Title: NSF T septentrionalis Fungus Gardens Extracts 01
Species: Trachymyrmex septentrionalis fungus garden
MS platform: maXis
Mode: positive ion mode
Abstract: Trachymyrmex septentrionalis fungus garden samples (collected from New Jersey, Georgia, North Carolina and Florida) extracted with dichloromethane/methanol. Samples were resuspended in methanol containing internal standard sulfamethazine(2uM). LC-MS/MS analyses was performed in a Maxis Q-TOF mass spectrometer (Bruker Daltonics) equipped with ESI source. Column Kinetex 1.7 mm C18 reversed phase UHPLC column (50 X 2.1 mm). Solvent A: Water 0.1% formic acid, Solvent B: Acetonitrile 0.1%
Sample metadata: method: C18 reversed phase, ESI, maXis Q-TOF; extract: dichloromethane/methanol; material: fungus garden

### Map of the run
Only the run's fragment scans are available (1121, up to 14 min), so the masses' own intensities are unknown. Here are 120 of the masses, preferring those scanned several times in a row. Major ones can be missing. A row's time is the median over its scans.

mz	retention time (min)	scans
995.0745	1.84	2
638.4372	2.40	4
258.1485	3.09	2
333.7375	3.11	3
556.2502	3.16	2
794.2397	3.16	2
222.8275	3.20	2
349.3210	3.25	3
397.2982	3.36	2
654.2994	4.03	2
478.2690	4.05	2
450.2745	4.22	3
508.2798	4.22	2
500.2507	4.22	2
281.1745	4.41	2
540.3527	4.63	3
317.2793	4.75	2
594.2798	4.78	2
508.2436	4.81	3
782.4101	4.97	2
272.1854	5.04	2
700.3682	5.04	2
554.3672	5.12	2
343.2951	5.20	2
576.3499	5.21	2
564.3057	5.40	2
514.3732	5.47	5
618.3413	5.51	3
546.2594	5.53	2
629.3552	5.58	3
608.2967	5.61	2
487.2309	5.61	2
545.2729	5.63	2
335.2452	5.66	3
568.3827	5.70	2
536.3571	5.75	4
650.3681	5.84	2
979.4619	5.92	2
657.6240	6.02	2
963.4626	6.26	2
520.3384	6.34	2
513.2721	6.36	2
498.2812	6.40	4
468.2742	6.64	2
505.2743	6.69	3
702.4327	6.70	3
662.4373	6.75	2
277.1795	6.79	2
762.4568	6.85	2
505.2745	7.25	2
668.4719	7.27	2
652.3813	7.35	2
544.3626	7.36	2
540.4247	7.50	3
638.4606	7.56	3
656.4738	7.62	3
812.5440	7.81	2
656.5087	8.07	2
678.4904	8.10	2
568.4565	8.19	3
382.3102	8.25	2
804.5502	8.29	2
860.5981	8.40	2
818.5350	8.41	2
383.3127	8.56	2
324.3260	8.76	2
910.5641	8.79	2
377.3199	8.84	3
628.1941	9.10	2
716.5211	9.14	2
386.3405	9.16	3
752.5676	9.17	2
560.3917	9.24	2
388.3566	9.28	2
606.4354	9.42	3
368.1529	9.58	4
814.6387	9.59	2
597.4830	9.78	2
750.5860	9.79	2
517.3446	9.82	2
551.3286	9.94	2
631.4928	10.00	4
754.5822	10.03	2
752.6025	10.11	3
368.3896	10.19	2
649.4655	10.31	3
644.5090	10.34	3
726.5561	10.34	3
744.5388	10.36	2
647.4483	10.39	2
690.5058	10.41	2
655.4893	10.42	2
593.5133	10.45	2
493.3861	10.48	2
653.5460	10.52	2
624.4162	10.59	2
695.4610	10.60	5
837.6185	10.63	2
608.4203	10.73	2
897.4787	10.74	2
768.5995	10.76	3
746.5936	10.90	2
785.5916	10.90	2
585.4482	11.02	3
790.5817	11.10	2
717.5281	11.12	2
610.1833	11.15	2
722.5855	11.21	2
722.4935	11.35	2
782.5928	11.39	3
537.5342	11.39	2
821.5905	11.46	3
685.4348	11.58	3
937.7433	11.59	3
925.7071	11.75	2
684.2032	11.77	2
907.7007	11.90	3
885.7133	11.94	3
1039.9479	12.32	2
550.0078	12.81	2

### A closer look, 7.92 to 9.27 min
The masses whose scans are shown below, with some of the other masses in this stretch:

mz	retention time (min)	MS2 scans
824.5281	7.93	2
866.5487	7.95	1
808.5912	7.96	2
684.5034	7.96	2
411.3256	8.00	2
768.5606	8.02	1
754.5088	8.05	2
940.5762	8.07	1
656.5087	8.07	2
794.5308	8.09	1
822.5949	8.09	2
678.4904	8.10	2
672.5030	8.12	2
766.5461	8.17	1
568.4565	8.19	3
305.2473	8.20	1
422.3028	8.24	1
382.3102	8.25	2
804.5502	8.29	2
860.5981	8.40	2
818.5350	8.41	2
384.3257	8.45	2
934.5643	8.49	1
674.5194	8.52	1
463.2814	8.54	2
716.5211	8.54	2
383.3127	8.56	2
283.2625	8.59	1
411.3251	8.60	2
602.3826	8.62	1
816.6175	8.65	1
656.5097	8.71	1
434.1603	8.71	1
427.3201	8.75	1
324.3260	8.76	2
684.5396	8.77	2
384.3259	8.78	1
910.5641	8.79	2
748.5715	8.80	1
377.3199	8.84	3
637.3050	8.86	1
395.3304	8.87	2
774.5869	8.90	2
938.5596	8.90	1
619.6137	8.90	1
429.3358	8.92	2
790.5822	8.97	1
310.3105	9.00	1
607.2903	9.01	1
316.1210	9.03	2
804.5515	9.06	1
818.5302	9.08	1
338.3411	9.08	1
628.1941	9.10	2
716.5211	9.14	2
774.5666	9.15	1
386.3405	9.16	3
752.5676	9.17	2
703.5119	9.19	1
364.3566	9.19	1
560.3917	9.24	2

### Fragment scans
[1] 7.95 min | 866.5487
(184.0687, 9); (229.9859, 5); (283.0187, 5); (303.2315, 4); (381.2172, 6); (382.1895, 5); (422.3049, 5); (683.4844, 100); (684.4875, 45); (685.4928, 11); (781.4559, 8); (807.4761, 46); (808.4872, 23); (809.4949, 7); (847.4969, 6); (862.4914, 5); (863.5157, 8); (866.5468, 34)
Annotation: Best ion formula, uncertain: C45H82NNaO11P+. This ion alone may not settle the call. Estimated probability 0.73.
Peak assignments:
  866.5468 C45H82NNaO11P+ precursor
  809.4949 C42H75NaO11P+ (C3H7N lost)
  808.4872 C42H74NaO11P+•
  807.4761 C42H73NaO11P+ (C3H9N lost)
  422.3049 C28H40NO2+
  303.2315 C20H31O2+
  283.0187 C6H13NaO9P+

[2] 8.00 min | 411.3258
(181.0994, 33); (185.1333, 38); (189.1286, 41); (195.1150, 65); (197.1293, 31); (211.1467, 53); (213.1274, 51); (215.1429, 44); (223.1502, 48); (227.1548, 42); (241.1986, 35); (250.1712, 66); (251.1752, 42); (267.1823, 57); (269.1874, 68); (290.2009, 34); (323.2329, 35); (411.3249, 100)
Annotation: Best ion formula, uncertain: C28H43O2+. Much of the strong signal is not assigned to this ion.

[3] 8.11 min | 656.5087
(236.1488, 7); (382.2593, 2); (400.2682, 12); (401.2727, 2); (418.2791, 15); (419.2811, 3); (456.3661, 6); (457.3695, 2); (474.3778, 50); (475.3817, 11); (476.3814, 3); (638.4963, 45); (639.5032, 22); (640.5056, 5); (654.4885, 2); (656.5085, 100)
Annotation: Best ion formula, uncertain: C37H70NO8+. Estimated probability 0.63.
Peak assignments:
  656.5085 C37H70NO8+ precursor
  639.5032 C37H69NO7+•
  638.4963 C37H68NO7+ (H2O lost)
  474.3778 C26H52NO6+ (C11H18O2 lost)
  456.3661 C26H50NO5+
  418.2791 C21H40NO7+
  400.2682 C21H38NO6+
  382.2593 C21H36NO5+
  236.1488 C10H22NO5+

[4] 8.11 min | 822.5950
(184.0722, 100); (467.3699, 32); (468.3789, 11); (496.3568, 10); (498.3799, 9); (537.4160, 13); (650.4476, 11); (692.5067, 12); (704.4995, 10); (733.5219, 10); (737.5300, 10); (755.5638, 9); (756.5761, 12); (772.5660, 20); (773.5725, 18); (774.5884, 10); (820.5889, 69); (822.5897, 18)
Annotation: Precursor ion composition C47H85NO8P+; no structure assigned.
Peak assignments:
  773.5725 C46H80NO6P+•
  772.5660 C46H79NO6P+
  704.4995 C41H71NO6P+ (C6H14O2 lost)
  496.3568 C28H51NO4P+
  468.3789 C24H55NO5P+
  184.0722 C5H15NO4P+

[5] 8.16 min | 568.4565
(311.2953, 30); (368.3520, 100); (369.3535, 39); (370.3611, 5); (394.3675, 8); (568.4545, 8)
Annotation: Ion C33H62NO6+, likely [M+H]+ of C33H61NO6; structure open. Estimated probability 0.81.
Peak assignments:
  568.4545 C33H62NO6+ precursor
  394.3675 C25H48NO2+ (C8H14O4 lost)
  368.3520 C23H46NO2+
  311.2953 C20H39O2+
Chance of each structure for C33H61NO6 [M+H]+:
  CCCCCCCCCCCCCCCCCC(=O)OCCN1C(C)(C)CC(OC(=O)CCC(=O)O)CC1(C)C (in silico) 21%
  other 79%

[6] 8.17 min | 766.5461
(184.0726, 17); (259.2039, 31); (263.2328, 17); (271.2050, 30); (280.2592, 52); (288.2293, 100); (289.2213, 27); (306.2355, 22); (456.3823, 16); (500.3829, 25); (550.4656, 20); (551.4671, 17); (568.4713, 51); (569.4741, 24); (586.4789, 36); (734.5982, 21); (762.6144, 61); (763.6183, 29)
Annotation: Best ion formula, uncertain: C43H76NO10+.

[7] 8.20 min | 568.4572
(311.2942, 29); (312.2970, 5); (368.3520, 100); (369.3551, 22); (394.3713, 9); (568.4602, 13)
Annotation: Best ion formula, uncertain: C33H62NO6+. This scan alone may not settle the call. Estimated probability 0.78.
Peak assignments:
  568.4602 C33H62NO6+ precursor
  368.3520 C23H46NO2+
  311.2942 C20H39O2+

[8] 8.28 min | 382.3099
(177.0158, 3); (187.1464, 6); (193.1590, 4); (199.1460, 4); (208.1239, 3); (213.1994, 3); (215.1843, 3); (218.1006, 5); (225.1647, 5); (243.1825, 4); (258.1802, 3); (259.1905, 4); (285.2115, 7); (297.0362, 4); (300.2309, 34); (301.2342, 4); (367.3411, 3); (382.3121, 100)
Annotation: Best ion formula, uncertain: C26H40NO+.

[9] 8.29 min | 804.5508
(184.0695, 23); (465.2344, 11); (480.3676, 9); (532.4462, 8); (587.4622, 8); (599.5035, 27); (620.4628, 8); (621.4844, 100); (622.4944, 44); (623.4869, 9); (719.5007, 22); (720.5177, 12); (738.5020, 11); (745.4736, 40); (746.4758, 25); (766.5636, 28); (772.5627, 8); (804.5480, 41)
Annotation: Probably PC 36:4, C44H80NO8P, as [M+Na]+. Estimated probability 0.81.
Peak assignments:
  804.5480 C44H80NNaO8P+ precursor
  746.4758 C40H70NNaO8P+ (C4H10 lost)
  745.4736 C41H71NaO8P+ (C3H9N lost)
  738.5020 C39H74NNaO8P+ (C5H6 lost)
  599.5035 C39H67O4+
  587.4622 C35H64NaO5+

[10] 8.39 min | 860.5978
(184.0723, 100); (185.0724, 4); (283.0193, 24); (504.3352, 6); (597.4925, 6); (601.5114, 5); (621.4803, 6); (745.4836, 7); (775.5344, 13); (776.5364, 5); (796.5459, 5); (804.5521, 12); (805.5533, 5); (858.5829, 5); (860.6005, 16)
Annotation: Best ion formula, uncertain: C46H87NO11P+. This scan alone may not settle the call. Estimated probability 0.72.
Peak assignments:
  860.6005 C46H87NO11P+ precursor
  796.5459 C44H79NO9P+
  775.5344 C41H78NO10P+•
  184.0723 C5H15NO4P+

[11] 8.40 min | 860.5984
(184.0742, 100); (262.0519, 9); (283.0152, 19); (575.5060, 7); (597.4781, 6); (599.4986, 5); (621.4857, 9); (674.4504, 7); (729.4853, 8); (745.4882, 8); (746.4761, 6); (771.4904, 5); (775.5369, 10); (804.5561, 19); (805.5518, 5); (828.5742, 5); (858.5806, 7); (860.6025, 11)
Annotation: Best ion formula, uncertain: C46H87NO11P+.

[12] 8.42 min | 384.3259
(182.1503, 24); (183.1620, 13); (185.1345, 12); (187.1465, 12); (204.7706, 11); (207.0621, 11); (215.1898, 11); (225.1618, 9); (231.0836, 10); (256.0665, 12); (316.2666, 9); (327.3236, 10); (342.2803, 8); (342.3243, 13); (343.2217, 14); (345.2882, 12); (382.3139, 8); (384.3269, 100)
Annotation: Best ion formula, uncertain: C26H42NO+. This scan alone may not settle the call.

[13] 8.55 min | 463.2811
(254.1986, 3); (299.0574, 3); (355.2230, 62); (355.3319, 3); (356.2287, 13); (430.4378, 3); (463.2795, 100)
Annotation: Best ion formula, uncertain: C28H40NaO4+. This scan alone may not settle the call. Estimated probability 0.77.
Peak assignments:
  463.2795 C28H40NaO4+ precursor
  355.2230 C21H32NaO3+ (C7H8O lost)
Chance of each structure for C28H40O4 [M+Na]+:
  Jiangxienone, CC(C)C(C)C=CC(C)C1CCC2C(=CC(=O)OC3(C)CCC=CC3=O)C(=O)CCC21C 15%
  other 85%

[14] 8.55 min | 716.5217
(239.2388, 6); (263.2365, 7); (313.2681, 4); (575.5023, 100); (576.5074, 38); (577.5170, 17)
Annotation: Level 3: PE 34:2 | C39H74NO8P | [M+H]+. Only the total of carbons and double bonds is known.
Peak assignments:
  577.5170 C37H69O4+ (C2H6NO4P lost)
  575.5023 C37H67O4+ (C2H8NO4P lost)
  263.2365 C18H31O+

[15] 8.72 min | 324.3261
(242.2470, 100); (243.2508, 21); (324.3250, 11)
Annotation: Ion C21H42NO+, likely [M+H]+ of C21H41NO; structure open. Estimated probability 0.96.
Peak assignments:
  324.3250 C21H42NO+ precursor
  242.2470 C15H32NO+ (C6H10 lost)
Chance of each structure for C21H41NO [M+H]+:
  CCCCCCCCCCCCCCC(=O)NC1CCCCC1 (in silico) 10%
  other 90%

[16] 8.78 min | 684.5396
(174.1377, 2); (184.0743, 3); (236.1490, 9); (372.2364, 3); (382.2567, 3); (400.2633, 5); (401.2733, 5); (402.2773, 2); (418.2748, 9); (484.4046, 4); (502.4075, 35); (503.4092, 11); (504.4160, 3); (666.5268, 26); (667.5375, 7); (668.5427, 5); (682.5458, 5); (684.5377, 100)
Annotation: Best ion formula, uncertain: C39H74NO8+. Estimated probability 0.54.
Peak assignments:
  684.5377 C39H74NO8+ precursor
  667.5375 C39H73NO7+•
  666.5268 C39H72NO7+ (H2O lost)
  502.4075 C28H56NO6+ (C11H18O2 lost)
  382.2567 C21H36NO5+
  372.2364 C19H34NO6+
  236.1490 C10H22NO5+

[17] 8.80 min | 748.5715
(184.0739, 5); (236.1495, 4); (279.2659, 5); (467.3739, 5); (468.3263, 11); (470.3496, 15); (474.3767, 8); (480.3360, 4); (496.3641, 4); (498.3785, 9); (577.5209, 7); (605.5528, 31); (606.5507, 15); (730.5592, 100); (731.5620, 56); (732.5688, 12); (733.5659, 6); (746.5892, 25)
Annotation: Best ion formula, uncertain: C44H78NO8+.

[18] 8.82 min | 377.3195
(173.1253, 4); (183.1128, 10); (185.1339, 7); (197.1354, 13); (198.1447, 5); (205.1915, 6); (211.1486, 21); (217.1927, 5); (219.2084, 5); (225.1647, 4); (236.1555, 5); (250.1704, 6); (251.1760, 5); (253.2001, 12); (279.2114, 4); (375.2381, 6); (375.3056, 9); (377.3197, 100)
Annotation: Best ion formula, uncertain: C28H41+.

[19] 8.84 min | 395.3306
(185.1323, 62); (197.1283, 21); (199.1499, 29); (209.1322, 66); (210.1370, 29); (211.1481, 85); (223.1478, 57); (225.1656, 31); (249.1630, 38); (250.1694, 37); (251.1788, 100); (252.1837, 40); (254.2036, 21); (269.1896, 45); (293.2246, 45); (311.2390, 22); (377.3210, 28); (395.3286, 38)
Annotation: The ion is C28H43O+.

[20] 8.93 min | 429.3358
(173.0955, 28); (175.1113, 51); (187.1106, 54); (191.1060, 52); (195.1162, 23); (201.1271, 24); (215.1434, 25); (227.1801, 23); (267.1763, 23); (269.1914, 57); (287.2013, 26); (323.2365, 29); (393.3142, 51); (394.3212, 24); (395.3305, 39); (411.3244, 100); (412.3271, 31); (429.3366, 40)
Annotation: Ion C28H45O3+, likely [M+H]+ of C28H44O3; structure open. Estimated probability 0.92.
Peak assignments:
  429.3366 C28H45O3+ precursor
  411.3244 C28H43O2+ (H2O lost)
  394.3212 C28H42O+•
  393.3142 C28H41O+ (2 H2O lost)
  287.2013 C19H27O2+ (C9H18O lost)
  227.1801 C17H23+
  215.1434 C15H19O+
  201.1271 C14H17O+
  195.1162 C15H15+
  191.1060 C12H15O2+
  187.1106 C13H15O+
  175.1113 C12H15O+
  173.0955 C12H13O+

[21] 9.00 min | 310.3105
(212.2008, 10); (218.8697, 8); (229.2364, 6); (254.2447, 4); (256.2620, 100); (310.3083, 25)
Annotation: The ion is C20H40NO+. Estimated probability 0.99.
Peak assignments:
  310.3083 C20H40NO+ precursor
  256.2620 C16H34NO+ (C4H6 lost)
  212.2008 C13H26NO+ (C7H14 lost)

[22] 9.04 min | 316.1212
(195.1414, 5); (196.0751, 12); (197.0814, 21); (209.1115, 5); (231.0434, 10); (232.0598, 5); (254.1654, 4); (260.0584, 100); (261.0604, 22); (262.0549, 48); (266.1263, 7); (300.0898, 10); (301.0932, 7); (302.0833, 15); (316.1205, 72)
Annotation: [M+H]+ of C17H18ClN3O; best candidate, uncertain: Bumetrizole, Cc1cc(-n2nc3ccc(Cl)cc3n2)c(O)c(C(C)(C)C)c1. This scan alone may not settle the call. Estimated probability 0.58.
Peak assignments:
  316.1205 C17H19ClN3O+ precursor
  300.0898 C16H15ClN3O+ (CH4 lost)
  260.0584 C13H11ClN3O+ (C4H8 lost)
  196.0751 C13H10NO+ (C4H9ClN2 lost)
Chance of each structure for C17H18ClN3O [M+H]+:
  Bumetrizole, Cc1cc(-n2nc3ccc(Cl)cc3n2)c(O)c(C(C)(C)C)c1 58%
  other 42%

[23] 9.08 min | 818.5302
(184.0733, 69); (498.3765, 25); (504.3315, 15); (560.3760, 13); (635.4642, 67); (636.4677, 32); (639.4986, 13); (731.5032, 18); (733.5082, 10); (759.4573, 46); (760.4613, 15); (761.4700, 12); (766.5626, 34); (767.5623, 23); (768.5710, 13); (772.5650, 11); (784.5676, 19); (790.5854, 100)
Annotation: Best ion formula, uncertain: C44H78NNaO9P+. Estimated probability 0.74. Likely class: Glycerophospholipids.
Peak assignments:
  761.4700 C41H71NaO9P+ (C3H7N lost)
  759.4573 C41H69NaO9P+ (C3H9N lost)
  639.4986 C41H67O5+

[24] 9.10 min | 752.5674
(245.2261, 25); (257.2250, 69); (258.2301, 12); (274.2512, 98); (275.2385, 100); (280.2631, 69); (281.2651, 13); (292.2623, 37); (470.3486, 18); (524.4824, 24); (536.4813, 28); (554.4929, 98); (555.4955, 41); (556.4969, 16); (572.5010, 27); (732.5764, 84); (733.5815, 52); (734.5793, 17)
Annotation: The ion is C43H78NO9+. Estimated probability 0.96. Likely class: Sphingolipids.
Peak assignments:
  554.4929 C37H64NO2+ (C6H14O7 lost)
  524.4824 C36H62NO+
  470.3486 C26H48NO6+
  292.2623 C19H34NO+
  280.2631 C18H34NO+
  257.2250 C19H29+
  245.2261 C18H29+

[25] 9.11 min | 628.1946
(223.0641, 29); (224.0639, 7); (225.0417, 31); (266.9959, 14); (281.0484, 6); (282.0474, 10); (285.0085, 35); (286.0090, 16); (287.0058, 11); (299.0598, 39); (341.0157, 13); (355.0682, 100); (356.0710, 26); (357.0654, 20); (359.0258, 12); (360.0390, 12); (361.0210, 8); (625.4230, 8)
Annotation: Reads as siloxane background ion. Estimated probability 0.95.

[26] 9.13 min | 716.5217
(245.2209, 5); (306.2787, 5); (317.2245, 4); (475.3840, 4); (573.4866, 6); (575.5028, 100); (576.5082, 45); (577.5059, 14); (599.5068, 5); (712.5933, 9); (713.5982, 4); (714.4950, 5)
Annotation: Fragments are those of a phosphatidylethanolamine. Mass fits PE 34:2, C39H74NO8P, as [M+H]+. Only the total of carbons and double bonds is known.
Peak assignments:
  575.5028 C37H67O4+ (C2H8NO4P lost)
  573.4866 C37H65O4+
  317.2245 C17H34O3P+
  306.2787 C20H36NO+

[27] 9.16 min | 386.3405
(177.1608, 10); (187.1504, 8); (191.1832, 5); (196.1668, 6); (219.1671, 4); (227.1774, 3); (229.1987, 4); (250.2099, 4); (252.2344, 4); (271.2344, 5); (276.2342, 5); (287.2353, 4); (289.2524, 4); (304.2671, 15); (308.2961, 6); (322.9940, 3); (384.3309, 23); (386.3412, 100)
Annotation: Best ion formula, uncertain: C26H44NO+. This scan alone may not settle the call.

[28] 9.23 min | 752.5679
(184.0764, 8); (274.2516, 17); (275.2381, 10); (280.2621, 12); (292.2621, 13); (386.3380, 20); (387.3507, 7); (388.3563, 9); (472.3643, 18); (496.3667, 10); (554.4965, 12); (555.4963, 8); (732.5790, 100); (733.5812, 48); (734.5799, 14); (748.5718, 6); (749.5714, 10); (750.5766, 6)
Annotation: The ion is C43H78NO9+. This scan alone may not settle the call. Much of the strong signal is not assigned to this ion.

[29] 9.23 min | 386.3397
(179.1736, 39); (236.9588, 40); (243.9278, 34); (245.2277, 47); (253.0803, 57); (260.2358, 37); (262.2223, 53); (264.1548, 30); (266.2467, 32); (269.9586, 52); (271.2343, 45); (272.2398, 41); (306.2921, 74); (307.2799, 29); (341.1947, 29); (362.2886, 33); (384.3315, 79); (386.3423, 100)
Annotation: Best ion formula, uncertain: C26H44NO+. This scan alone may not settle the call. Much of the strong signal is not assigned to this ion.

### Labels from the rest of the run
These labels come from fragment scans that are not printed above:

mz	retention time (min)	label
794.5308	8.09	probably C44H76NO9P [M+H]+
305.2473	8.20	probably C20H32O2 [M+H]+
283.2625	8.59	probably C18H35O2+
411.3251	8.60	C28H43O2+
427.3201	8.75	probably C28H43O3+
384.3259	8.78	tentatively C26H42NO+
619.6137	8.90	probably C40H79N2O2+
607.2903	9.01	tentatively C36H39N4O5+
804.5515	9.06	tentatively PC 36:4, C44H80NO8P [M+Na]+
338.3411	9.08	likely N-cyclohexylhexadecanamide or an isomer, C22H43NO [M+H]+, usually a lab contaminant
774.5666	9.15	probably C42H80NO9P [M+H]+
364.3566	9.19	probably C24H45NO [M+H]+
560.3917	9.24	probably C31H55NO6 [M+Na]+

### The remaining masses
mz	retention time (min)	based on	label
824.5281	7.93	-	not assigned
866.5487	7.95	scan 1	tentatively C45H82NNaO11P+
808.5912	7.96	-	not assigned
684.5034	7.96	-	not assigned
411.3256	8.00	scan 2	tentatively C28H43O2+ (the spectrum may be mixed)
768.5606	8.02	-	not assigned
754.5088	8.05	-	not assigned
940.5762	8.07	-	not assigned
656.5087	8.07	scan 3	tentatively C37H70NO8+
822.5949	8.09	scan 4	C47H85NO8P+
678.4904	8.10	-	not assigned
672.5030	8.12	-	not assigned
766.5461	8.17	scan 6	tentatively C43H76NO10+
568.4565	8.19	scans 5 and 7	probably C33H61NO6 [M+H]+
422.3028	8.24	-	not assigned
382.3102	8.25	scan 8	tentatively C26H40NO+
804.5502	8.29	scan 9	likely PC 36:4, C44H80NO8P [M+Na]+
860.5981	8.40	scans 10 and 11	tentatively C46H87NO11P+
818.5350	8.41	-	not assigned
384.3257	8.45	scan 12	tentatively C26H42NO+
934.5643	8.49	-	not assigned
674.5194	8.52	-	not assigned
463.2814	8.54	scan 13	tentatively C28H40NaO4+
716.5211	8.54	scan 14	PE 34:2, C39H74NO8P [M+H]+
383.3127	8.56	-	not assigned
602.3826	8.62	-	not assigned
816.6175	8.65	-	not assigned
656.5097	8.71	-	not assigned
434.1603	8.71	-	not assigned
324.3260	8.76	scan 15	probably C21H41NO [M+H]+
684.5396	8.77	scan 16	tentatively C39H74NO8+
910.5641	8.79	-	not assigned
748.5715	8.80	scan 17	tentatively C44H78NO8+
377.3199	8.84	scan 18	tentatively C28H41+
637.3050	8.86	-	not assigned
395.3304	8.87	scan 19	probably C28H43O+
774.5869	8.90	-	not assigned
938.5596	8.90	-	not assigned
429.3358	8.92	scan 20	probably C28H44O3 [M+H]+
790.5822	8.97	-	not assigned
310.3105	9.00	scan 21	C20H40NO+
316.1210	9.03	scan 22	tentatively Bumetrizole, C17H18ClN3O [M+H]+, usually a lab contaminant
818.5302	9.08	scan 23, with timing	tentatively C44H78NNaO9P+, though it may just be [M+2Na-H]+ of the molecule that gives 774.5666 (C42H80NO9P)
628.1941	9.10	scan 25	probably a siloxane background ion
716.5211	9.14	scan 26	PE 34:2, C39H74NO8P [M+H]+
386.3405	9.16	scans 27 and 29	tentatively C26H44NO+
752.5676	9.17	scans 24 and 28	C43H78NO9+
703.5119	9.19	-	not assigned